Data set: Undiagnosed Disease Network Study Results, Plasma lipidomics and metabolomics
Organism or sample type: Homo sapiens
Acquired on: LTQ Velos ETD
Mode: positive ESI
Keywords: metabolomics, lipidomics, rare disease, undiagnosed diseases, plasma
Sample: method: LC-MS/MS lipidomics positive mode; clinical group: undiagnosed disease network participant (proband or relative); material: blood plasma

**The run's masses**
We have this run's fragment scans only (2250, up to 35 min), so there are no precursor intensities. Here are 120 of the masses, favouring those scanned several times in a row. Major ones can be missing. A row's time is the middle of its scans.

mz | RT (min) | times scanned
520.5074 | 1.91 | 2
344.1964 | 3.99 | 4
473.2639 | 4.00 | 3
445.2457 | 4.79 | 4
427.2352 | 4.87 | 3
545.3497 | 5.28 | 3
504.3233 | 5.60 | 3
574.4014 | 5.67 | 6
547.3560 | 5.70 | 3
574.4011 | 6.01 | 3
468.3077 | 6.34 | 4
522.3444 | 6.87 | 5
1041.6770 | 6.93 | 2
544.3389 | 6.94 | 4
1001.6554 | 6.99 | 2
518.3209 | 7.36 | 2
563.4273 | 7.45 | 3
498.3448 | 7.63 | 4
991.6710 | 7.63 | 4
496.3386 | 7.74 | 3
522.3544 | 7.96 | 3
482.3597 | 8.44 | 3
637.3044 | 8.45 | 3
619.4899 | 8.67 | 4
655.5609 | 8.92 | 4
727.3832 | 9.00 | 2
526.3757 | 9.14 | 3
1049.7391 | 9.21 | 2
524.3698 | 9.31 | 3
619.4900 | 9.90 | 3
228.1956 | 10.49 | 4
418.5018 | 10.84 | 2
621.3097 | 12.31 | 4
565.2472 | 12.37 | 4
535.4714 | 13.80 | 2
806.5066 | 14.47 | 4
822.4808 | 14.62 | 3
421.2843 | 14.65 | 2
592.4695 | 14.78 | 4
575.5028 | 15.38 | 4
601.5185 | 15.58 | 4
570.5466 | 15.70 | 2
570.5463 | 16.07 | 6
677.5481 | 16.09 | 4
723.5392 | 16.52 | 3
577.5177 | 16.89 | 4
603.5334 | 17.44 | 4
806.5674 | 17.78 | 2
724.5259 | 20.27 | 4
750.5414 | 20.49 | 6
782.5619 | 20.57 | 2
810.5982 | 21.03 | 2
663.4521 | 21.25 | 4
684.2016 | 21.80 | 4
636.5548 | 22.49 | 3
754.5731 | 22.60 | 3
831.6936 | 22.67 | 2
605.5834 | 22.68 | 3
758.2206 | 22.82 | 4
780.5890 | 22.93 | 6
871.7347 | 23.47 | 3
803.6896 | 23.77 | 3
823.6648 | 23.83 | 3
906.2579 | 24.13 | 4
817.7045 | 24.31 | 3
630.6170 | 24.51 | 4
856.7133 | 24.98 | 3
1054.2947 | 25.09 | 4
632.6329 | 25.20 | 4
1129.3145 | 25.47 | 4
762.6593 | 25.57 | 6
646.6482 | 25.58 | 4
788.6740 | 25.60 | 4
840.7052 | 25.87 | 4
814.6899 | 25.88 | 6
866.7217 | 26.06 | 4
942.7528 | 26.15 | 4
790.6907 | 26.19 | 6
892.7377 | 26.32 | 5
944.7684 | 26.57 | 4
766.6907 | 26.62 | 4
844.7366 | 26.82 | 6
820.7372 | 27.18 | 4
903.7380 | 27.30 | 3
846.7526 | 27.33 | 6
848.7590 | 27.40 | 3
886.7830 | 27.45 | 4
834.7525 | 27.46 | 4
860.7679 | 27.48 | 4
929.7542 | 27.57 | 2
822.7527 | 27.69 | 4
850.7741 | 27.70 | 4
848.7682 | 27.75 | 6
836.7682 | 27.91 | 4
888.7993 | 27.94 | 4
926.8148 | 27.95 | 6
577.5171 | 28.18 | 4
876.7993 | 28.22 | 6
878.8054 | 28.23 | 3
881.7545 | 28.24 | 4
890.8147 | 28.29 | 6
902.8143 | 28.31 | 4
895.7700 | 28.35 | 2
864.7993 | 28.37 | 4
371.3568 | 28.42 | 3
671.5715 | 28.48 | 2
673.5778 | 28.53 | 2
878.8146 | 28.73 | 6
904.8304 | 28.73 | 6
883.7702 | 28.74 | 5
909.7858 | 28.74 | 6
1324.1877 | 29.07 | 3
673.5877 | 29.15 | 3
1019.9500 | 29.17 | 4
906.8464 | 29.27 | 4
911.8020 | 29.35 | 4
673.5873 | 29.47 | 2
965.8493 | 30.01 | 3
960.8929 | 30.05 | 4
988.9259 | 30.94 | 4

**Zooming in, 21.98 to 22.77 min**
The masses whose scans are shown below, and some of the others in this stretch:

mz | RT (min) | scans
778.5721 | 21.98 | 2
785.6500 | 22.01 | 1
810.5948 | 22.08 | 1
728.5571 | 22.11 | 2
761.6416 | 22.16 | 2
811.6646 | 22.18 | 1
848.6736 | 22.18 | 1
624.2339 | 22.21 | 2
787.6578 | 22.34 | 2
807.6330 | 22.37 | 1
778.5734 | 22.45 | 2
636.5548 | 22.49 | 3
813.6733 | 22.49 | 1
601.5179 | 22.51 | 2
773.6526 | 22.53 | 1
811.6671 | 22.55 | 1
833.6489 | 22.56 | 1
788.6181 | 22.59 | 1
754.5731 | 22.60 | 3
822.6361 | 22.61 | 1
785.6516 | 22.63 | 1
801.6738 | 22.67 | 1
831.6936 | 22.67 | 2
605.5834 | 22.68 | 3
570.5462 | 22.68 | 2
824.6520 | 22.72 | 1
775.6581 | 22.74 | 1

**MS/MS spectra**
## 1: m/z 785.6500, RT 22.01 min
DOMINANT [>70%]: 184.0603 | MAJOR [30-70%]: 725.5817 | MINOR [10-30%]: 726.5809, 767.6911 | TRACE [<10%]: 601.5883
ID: Tentative composition C45H90N2O6P+.

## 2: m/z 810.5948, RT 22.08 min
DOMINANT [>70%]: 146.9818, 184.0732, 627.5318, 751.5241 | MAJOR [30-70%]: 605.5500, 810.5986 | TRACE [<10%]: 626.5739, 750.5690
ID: Tentative composition C44H86NNaO8P+. This scan alone may not settle the call.
Fragment ions:
- 146.9818 C2H5NaO4P+
- 627.5318 C39H72NaO4+
- 751.5241 C41H77NaO8P+ (C3H9N lost)
- 810.5986 C44H86NNaO8P+ precursor

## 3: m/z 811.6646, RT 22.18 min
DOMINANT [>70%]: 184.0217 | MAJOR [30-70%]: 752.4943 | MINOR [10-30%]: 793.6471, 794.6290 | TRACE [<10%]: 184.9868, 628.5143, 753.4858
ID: Tentative composition C47H92N2O6P+. This scan alone may not settle the call. Some main peaks are unassigned, so the spectrum may be mixed.

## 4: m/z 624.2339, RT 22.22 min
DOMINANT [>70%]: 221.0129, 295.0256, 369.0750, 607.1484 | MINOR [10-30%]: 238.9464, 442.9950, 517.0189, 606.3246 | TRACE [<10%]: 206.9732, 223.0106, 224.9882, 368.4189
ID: Reads as siloxane background ion. This scan alone may not settle the call.

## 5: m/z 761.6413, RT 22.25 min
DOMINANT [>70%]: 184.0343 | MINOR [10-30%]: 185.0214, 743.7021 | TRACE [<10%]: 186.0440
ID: Tentative composition C43H88N2O6P+. What was isolated is the M+2 isotope of that ion.

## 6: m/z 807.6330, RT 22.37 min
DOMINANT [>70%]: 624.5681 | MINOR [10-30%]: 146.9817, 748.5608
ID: A weak lead: SM 40:2;O2, C45H89N2O6P, [M+Na]+.
Fragment ions:
- 146.9817 C2H5NaO4P+
- 624.5681 C40H75NNaO2+
- 748.5608 C42H80NNaO6P+ (C3H9N lost)

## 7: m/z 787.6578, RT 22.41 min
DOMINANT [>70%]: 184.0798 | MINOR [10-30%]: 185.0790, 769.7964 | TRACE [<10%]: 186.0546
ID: Tentative composition C45H90N2O6P+. What was isolated is the M+2 isotope of that ion.

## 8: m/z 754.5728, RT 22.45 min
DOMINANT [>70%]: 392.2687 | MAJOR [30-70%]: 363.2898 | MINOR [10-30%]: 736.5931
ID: Tentative composition C43H81NO7P+.
Fragment ions:
- 363.2898 C23H39O3+

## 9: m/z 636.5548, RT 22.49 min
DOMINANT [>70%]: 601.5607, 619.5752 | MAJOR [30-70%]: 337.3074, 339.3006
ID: Reads as inorganic or metal-containing ion.

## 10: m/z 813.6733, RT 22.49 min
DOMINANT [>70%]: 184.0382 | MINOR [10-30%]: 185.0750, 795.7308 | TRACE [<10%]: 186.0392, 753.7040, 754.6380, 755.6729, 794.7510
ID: Tentative composition C47H92N2O6P+. What was isolated is the M+2 isotope of that ion.

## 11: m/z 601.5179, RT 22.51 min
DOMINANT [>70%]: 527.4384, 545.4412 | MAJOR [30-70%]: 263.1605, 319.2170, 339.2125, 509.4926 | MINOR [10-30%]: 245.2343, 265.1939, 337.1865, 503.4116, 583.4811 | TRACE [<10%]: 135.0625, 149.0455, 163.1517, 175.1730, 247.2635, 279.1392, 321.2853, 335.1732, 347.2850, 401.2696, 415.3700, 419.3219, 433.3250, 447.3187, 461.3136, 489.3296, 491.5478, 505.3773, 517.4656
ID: Tentative composition C39H69O4+. Some main peaks are unassigned, so the spectrum may be mixed.

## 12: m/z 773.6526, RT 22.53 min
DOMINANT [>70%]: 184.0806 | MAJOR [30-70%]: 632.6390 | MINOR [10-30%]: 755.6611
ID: The ion is C44H90N2O6P+. This scan alone may not settle the call.

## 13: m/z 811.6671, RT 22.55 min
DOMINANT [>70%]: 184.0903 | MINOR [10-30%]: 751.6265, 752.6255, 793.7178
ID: Tentative composition C47H92N2O6P+. This scan alone may not settle the call.

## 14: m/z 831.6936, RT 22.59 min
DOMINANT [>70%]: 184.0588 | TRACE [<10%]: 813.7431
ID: Tentative composition C47H96N2O7P+. This scan alone may not settle the call.

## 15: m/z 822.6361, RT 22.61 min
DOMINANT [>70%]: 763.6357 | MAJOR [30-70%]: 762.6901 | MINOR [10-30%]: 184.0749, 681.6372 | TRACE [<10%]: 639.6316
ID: A weak lead: PC O-40:5, C48H88NO7P, [M+H]+. This scan alone may not settle the call.
Fragment ions:
- 184.0749 C12H10NO+
- 763.6357 C47H88O5P+ (CHNO2 lost)

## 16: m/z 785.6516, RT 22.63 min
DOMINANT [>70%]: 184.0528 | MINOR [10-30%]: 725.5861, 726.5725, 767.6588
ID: Probably SM 40:2;O2, C45H89N2O6P, as [M+H]+. This scan alone may not settle the call.
Fragment ions:
- 725.5861 C43H82O6P+ (C2H8N2 lost)

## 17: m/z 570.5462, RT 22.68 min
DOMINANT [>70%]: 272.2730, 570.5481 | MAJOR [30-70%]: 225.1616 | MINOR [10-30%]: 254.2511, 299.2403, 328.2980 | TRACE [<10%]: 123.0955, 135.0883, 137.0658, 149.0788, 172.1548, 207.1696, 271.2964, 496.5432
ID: Tentative composition C35H72NO4+. This scan alone may not settle the call.

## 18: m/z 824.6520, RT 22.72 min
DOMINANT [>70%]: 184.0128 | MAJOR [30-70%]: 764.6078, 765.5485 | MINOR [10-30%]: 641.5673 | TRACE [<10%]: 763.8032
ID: Tentative composition C48H91NO7P+. This scan alone may not settle the call.
Fragment ions:
- 641.5673 C46H73O+
- 764.6078 C46H85O6P+•

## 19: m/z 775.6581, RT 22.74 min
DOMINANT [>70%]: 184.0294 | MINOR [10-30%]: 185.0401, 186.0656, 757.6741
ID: Tentative composition C44H90N2O6P+. What was isolated is the M+2 isotope of that ion.

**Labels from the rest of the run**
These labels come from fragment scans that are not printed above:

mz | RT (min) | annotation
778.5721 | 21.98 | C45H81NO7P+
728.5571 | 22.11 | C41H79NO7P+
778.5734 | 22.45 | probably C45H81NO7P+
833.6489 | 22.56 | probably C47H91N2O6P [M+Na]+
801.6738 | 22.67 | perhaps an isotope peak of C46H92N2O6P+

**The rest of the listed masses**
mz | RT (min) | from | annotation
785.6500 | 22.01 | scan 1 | tentatively C45H90N2O6P+
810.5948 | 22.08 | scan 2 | tentatively C44H86NNaO8P+
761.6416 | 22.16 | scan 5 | perhaps an isotope peak of C43H88N2O6P+
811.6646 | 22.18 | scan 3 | tentatively C47H92N2O6P+ (the spectrum may be mixed)
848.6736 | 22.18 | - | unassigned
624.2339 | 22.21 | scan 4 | probably a siloxane background ion
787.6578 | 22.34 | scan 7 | perhaps an isotope peak of C45H90N2O6P+
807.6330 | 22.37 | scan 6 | tentatively SM 40:2;O2, C45H89N2O6P [M+Na]+
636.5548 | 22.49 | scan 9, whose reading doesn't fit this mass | unassigned
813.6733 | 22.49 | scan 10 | perhaps an isotope peak of C47H92N2O6P+
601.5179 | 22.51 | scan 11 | tentatively C39H69O4+ (the spectrum may be mixed)
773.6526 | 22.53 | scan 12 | probably C44H90N2O6P+
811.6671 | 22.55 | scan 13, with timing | probably [M+H]+ of the molecule that gives 833.6489 (C47H91N2O6P)
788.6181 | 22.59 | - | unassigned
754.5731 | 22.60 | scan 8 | tentatively C43H81NO7P+
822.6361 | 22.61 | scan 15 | tentatively PC O-40:5, C48H88NO7P [M+H]+
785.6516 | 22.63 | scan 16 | likely SM 40:2;O2, C45H89N2O6P [M+H]+
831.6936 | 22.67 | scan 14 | tentatively C47H96N2O7P+
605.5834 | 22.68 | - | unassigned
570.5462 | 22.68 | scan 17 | tentatively C35H72NO4+
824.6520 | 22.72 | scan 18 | tentatively C48H91NO7P+
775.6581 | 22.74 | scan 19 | perhaps an isotope peak of C44H90N2O6P+

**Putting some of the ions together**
- At 22.56 min, 2 masses probably come from one molecule, C47H91N2O6P: 833.6489 [M+Na]+ and 811.6671 [M+H]+.